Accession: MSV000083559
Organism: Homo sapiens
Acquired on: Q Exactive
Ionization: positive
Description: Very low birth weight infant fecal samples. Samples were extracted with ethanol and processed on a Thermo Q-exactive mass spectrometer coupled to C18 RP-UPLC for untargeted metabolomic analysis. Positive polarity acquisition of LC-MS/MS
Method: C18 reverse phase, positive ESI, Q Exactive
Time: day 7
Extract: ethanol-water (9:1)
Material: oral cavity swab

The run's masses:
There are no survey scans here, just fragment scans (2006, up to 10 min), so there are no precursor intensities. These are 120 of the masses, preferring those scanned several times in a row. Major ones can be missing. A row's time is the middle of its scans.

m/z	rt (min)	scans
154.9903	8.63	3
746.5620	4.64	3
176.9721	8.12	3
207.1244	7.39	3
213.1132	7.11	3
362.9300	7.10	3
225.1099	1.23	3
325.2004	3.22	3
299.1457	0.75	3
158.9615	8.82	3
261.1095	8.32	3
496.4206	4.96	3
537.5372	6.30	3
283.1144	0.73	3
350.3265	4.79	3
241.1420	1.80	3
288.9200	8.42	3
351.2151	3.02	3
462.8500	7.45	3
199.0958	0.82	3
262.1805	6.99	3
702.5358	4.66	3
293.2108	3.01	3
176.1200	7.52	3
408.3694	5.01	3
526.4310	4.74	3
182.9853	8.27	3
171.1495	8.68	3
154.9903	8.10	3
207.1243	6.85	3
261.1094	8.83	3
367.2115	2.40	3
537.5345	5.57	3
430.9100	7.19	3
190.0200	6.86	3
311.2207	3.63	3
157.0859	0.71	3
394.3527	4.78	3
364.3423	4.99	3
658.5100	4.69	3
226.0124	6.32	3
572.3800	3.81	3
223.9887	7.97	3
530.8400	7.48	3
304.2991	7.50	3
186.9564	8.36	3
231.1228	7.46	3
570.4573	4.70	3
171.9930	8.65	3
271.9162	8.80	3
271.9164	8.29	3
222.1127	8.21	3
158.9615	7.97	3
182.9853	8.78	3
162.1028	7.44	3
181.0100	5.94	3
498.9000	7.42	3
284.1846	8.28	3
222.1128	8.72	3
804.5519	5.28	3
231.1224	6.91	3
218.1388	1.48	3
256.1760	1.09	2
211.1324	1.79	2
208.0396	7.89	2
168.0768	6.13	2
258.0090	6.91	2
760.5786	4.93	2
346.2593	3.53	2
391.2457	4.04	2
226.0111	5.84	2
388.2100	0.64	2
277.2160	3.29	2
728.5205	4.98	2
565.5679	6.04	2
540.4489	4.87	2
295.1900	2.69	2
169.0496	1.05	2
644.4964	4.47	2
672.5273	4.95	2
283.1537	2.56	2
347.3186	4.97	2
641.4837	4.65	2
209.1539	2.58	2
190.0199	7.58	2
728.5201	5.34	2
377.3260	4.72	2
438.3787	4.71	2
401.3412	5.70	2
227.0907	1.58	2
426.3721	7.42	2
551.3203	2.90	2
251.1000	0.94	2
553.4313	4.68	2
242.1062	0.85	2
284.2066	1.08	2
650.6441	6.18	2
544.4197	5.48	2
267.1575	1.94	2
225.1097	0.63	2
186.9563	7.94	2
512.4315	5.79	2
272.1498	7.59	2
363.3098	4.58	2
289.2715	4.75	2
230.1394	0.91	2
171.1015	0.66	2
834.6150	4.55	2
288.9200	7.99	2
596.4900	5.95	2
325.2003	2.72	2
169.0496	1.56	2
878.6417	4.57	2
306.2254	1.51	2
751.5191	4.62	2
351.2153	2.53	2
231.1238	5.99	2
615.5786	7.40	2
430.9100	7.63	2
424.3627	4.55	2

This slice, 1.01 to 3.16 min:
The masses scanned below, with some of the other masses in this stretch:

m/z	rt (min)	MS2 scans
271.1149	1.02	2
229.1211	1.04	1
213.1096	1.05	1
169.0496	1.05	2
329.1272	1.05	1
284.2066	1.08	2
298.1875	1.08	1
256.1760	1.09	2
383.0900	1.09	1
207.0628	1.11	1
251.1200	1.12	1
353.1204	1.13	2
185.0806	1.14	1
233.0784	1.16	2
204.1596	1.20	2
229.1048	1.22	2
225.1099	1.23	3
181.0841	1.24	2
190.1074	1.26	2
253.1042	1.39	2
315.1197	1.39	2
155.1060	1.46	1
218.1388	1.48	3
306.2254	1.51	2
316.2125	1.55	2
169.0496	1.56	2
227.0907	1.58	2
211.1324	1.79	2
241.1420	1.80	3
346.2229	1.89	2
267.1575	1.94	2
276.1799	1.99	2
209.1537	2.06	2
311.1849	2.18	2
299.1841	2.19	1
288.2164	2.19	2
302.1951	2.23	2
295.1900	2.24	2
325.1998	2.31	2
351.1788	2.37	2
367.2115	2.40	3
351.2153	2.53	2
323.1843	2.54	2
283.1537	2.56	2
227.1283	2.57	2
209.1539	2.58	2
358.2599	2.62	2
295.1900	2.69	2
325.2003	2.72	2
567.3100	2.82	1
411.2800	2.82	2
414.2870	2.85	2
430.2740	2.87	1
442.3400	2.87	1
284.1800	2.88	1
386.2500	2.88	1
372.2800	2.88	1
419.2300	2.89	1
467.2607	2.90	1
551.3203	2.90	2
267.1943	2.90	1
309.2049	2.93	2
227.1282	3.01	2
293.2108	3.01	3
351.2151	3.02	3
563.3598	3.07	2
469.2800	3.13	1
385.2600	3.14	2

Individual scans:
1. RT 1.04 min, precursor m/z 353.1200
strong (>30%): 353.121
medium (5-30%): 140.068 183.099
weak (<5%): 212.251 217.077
Best ion formula, uncertain: C15H22NaO8+. A better scan would help confirm this. Estimated probability 0.72.
Peak assignments: 183.099 C8H16NaO3+ | 353.121 C15H22NaO8+ (precursor)

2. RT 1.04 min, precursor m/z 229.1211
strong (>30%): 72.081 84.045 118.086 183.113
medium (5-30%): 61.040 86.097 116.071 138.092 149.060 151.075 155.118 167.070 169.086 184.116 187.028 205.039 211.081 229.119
Losses from the precursor: C6H6 to 151.075. Fragments with one fitting formula: 86.097 C5H12N+, 72.081 C4H10N+.

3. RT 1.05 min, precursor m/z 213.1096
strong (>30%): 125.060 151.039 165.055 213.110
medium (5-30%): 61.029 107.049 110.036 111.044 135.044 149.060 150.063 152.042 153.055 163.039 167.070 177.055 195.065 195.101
Best ion formula, uncertain: C9H18NaO4+. The call may need more than this one scan. Much of the strong signal is not assigned to this ion.

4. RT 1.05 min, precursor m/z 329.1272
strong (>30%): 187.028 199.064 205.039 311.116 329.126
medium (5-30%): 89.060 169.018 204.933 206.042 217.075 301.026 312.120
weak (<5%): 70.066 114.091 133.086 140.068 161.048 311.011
Losses from the precursor: H2O to 311.116. Fragments with one fitting formula: 89.060 C4H9O2+. Tentative formulas, best first: C13H21N4O4S+, score 0.25.

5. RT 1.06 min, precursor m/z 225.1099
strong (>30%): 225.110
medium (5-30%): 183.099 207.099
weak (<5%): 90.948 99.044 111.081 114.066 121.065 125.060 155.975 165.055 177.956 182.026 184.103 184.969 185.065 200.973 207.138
Likely formula C10H18O4 ([M+Na]+, ion C10H18NaO4+). A better scan would help confirm this. Estimated probability 0.78.
Peak assignments: 99.044 C5H7O2+ | 111.081 C7H11O+ | 121.065 C8H9O+ | 125.060 C7H9O2+ | 183.099 C8H16NaO3+ (C2H2O lost) | 207.099 C10H16NaO3+ (H2O lost) | 225.110 C10H18NaO4+ (precursor)

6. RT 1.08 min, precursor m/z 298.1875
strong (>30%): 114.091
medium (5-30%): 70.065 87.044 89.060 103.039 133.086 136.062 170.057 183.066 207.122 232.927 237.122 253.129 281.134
Best ion formula, uncertain: C12H28NO7+. A better scan would help confirm this. Estimated probability 0.75.
Peak assignments: 87.044 C4H7O2+ | 89.060 C4H9O2+ | 103.039 C4H7O3+ | 133.086 C6H13O3+ | 207.122 C9H19O5+ (C3H9NO2 lost) | 253.129 C10H21O7+ (C2H7N lost)

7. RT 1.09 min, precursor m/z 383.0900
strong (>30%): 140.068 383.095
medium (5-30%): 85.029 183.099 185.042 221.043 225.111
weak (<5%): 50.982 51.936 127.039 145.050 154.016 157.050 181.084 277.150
Fragments with one fitting formula: 127.039 C6H7O3+, 85.029 C4H5O2+.

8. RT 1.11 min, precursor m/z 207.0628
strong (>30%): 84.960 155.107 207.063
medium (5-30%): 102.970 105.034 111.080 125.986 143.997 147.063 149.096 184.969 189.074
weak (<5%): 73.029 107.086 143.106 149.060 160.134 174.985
Ion formula C9H12NaO4+; adduct and structure open. Another ion of the same compound would help confirm this. Much of the strong signal is not assigned to this ion.

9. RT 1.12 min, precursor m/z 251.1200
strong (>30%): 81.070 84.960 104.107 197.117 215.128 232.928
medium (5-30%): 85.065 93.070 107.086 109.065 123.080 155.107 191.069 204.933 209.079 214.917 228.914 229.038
Fragments with one fitting formula: 107.086 C8H11+, 93.070 C7H9+, 81.070 C6H9+.

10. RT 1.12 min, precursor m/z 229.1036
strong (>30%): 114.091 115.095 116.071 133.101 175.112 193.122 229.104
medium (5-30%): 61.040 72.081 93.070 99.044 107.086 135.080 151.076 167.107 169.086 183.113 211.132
Fragments with one fitting formula: 93.070 C7H9+.

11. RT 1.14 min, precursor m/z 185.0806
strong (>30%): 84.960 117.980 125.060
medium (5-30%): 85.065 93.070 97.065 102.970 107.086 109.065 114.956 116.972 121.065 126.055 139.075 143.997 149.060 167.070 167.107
Likely formula C9H12O4 ([M+H]+, ion C9H13O4+). Estimated probability 0.80.
Peak assignments: 85.065 C5H9O+ | 93.070 C7H9+ (C2H4O4 lost) | 97.065 C6H9O+ (C3H4O3 lost) | 107.086 C8H11+ (CH2O4 lost) | 109.065 C7H9O+ (C2H4O3 lost) | 121.065 C8H9O+ (CH2O2 + H2O lost) | 125.060 C7H9O2+ (C2H4O2 lost) | 139.075 C8H11O2+ (CH2O2 lost) | 149.060 C9H9O2+ (2 H2O lost) | 167.070 C9H11O3+ (H2O lost)

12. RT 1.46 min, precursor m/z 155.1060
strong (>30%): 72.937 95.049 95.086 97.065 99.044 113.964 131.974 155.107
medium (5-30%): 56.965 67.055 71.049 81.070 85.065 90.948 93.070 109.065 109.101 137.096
Likely formula C9H14O2 ([M+H]+, ion C9H15O2+). Estimated probability 0.85.
Peak assignments: 67.055 C5H7+ (C4H8O2 lost) | 71.049 C4H7O+ (C5H8O lost) | 81.070 C6H9+ (C3H6O2 lost) | 85.065 C5H9O+ (C4H6O lost) | 93.070 C7H9+ (C2H6O2 lost) | 95.049 C6H7O+ (C3H8O lost) | 95.086 C7H11+ (C2H4O2 lost) | 97.065 C6H9O+ (C3H6O lost) | 99.044 C5H7O2+ (C4H8 lost) | 109.065 C7H9O+ (C2H6O lost) | 109.101 C8H13+ (CH2O2 lost) | 137.096 C9H13O+ (H2O lost) | 155.107 C9H15O2+ (precursor)

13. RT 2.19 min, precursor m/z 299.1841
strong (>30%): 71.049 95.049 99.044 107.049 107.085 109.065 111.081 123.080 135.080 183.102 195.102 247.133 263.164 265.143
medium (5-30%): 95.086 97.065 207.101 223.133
Best ion formula, uncertain: C16H27O5+. A better scan would help confirm this. Estimated probability 0.59.
Peak assignments: 71.049 C4H7O+ | 95.049 C6H7O+ | 95.086 C7H11+ | 97.065 C6H9O+ | 99.044 C5H7O2+ | 107.049 C7H7O+ | 107.085 C8H11+ | 109.065 C7H9O+ | 111.081 C7H11O+ | 123.080 C8H11O+ | 135.080 C9H11O+ | 183.102 C10H15O3+ | 195.102 C11H15O3+ | 223.133 C13H19O3+ (C3H8O2 lost) | 247.133 C15H19O3+ | 263.164 C16H23O3+ (2 H2O lost) | 265.143 C15H21O4+
Candidates for C16H26O5 [M+H]+, with the chance of each: COC1C(=O)CCC(C)(O)C1(O)C1(C)OC1CC=C(C)C: 11% | none of these: 89%

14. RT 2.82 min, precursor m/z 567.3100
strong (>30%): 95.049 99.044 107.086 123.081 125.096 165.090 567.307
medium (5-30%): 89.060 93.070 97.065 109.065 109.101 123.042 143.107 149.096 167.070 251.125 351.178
Fragments with one fitting formula: 109.101 C8H13+, 107.086 C8H11+, 93.070 C7H9+, 89.060 C4H9O2+.

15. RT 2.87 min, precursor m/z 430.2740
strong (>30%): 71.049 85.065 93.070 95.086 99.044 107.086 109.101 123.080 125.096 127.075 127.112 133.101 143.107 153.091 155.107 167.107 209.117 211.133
Fragments with one fitting formula: 133.101 C10H13+, 109.101 C8H13+, 107.086 C8H11+, 95.086 C7H11+, 93.070 C7H9+, 71.049 C4H7O+.

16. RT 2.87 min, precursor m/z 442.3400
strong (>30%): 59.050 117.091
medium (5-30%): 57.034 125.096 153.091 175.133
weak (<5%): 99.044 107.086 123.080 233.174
[M+NH4]+ of C21H44O8; best candidate, uncertain: PPG (7), CC(O)COC(C)COC(C)COC(C)COC(C)COC(C)COC(C)CO. Estimated probability 0.70.
Peak assignments: 57.034 C3H5O+ | 59.050 C3H7O+ | 99.044 C5H7O2+ | 107.086 C8H11+ | 117.091 C6H13O2+ | 123.080 C8H11O+ | 125.096 C8H13O+ | 153.091 C9H13O2+ | 175.133 C9H19O3+ | 233.174 C12H25O4+
Candidates for C21H44O8 [M+NH4]+, with the chance of each: PPG (7), CC(O)COC(C)COC(C)COC(C)COC(C)COC(C)COC(C)CO: 70% | CC(O)COCC(C)OCC(C)OCC(C)OCC(C)OCC(C)OCC(C)O: 5% | none of these: 25%

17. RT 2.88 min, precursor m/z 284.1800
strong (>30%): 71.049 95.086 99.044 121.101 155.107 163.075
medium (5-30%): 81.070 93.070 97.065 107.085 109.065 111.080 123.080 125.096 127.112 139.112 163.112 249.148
Best ion formula, uncertain: C12H27O7+. What was isolated is the M+1 isotope of that ion. Estimated probability 0.53.

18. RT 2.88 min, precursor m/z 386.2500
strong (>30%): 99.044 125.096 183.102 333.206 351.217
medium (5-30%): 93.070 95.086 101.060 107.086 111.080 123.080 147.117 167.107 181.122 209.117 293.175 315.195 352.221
Fragments with one fitting formula: 147.117 C11H15+, 107.086 C8H11+, 95.086 C7H11+, 93.070 C7H9+.

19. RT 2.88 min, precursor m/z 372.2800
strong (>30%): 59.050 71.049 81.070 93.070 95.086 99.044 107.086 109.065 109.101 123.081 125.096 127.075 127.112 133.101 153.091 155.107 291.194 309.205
Fragments with one fitting formula: 133.101 C10H13+, 109.101 C8H13+, 107.086 C8H11+, 95.086 C7H11+, 93.070 C7H9+, 81.070 C6H9+, 71.049 C4H7O+, 59.050 C3H7O+.

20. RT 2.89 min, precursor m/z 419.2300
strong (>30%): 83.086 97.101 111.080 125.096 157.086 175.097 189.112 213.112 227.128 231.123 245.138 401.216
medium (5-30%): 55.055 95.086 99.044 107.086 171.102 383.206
Best ion formula, uncertain: C20H35O9+.
Peak assignments: 55.055 C4H7+ | 83.086 C6H11+ | 95.086 C7H11+ | 97.101 C7H13+ | 99.044 C5H7O2+ | 107.086 C8H11+ | 111.080 C7H11O+ | 125.096 C8H13O+ | 157.086 C8H13O3+ | 171.102 C9H15O3+ | 175.097 C8H15O4+ | 189.112 C9H17O4+ | 213.112 C11H17O4+ | 227.128 C12H19O4+ | 231.123 C11H19O5+ | 245.138 C12H21O5+ | 383.206 C20H31O7+ (2 H2O lost) | 401.216 C20H33O8+ (H2O lost)

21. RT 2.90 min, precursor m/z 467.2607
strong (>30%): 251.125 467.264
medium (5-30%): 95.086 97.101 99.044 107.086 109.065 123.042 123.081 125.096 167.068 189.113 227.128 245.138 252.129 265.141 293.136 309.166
Best ion formula, uncertain: C23H40NaO8+. The call may need more than this one scan. Estimated probability 0.69.
Peak assignments: 95.086 C7H11+ | 97.101 C7H13+ | 99.044 C5H7O2+ | 107.086 C8H11+ | 109.065 C7H9O+ | 123.042 C5H8NaO2+ | 123.081 C8H11O+ | 125.096 C8H13O+ | 167.068 C7H12NaO3+ | 189.113 C9H17O4+ | 227.128 C12H19O4+ | 245.138 C12H21O5+ | 251.125 C12H20NaO4+ | 265.141 C13H22NaO4+ | 293.136 C14H22NaO5+ | 309.166 C15H26NaO5+ | 467.264 C23H40NaO8+ (precursor)

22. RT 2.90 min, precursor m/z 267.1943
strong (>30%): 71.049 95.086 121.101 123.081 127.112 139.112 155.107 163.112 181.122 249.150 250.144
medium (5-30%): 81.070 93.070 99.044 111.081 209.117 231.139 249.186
Likely formula C16H26O3 ([M+H]+, ion C16H27O3+). Estimated probability 0.78.
Peak assignments: 71.049 C4H7O+ | 81.070 C6H9+ | 93.070 C7H9+ | 95.086 C7H11+ | 99.044 C5H7O2+ | 111.081 C7H11O+ | 123.081 C8H11O+ | 127.112 C8H15O+ | 139.112 C9H15O+ | 155.107 C9H15O2+ | 163.112 C11H15O+ | 181.122 C11H17O2+ (C5H10O lost) | 209.117 C12H17O3+ (C4H10 lost) | 249.186 C16H25O2+ (H2O lost)

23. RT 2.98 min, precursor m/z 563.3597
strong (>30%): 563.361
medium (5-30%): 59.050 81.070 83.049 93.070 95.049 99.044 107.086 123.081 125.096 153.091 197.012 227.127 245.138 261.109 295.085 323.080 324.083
Fragments with one fitting formula: 107.086 C8H11+, 93.070 C7H9+, 81.070 C6H9+, 59.050 C3H7O+.

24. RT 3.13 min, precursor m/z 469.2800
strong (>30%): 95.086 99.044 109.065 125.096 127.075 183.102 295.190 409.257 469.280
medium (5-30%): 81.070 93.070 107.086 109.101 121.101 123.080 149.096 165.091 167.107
Best ion formula, uncertain: C25H41O8+. Estimated probability 0.86.
Peak assignments: 81.070 C6H9+ | 93.070 C7H9+ | 95.086 C7H11+ | 99.044 C5H7O2+ | 107.086 C8H11+ | 109.065 C7H9O+ | 109.101 C8H13+ | 123.080 C8H11O+ | 125.096 C8H13O+ | 127.075 C7H11O2+ | 149.096 C10H13O+ | 165.091 C10H13O2+ | 167.107 C10H15O2+ | 183.102 C10H15O3+ | 295.190 C17H27O4+ | 409.257 C23H37O6+ (C2H4O2 lost) | 469.280 C25H41O8+ (precursor)

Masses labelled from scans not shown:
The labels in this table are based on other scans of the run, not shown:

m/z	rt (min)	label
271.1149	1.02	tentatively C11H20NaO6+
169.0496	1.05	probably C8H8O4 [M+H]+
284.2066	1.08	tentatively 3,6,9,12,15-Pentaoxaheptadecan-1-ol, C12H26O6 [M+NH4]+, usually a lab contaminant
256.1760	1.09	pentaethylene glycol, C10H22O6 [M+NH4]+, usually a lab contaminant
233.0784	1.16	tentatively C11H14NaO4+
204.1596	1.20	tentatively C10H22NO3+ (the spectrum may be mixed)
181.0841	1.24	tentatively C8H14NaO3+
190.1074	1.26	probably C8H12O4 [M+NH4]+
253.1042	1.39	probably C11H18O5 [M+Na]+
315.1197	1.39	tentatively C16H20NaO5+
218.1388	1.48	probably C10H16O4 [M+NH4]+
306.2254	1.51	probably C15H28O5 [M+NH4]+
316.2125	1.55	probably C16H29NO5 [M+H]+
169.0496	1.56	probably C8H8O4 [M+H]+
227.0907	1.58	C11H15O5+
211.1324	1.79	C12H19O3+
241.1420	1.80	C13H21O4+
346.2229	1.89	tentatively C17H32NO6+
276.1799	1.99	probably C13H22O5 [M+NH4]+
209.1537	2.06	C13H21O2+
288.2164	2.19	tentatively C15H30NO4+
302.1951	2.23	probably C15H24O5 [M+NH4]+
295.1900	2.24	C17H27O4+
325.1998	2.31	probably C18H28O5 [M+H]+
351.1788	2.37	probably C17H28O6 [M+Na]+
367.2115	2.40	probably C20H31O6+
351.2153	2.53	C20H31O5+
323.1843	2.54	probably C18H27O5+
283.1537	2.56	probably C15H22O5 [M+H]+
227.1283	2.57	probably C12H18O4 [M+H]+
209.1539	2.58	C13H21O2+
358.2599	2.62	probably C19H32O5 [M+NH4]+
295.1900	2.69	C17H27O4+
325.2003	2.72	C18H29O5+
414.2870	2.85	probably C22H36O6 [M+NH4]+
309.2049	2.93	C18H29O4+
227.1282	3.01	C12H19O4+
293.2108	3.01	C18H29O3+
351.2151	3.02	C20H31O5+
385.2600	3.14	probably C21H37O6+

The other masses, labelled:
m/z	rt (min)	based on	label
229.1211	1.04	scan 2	no label
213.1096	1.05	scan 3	tentatively C9H18NaO4+ (the spectrum may be mixed)
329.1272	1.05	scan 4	no label
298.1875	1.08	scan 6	tentatively C12H28NO7+
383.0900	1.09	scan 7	no label
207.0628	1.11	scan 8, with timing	probably [M+Na]+ of the molecule that gives 185.0806 (C9H12O4)
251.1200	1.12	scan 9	no label
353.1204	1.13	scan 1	tentatively C15H22NaO8+
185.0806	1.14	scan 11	probably C9H12O4 [M+H]+
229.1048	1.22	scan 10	no label
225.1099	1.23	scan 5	probably C10H18O4 [M+Na]+
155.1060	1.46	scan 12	probably C9H14O2 [M+H]+
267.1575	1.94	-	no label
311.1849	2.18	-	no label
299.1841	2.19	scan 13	tentatively C16H27O5+
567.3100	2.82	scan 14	no label
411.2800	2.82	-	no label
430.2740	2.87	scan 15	no label
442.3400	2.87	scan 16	tentatively PPG (7), C21H44O8 [M+NH4]+, usually a lab contaminant
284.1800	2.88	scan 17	perhaps an isotope peak of C12H27O7+
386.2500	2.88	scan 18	no label
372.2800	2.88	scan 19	no label
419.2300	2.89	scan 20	tentatively C20H35O9+
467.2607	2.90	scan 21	tentatively C23H40NaO8+
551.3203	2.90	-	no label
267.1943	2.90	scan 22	probably C16H26O3 [M+H]+
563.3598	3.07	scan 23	no label
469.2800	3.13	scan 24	tentatively C25H41O8+

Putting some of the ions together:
- At 1.14 min, 2 masses probably come from one molecule, C9H12O4: 185.0806 [M+H]+ and 207.0628 [M+Na]+.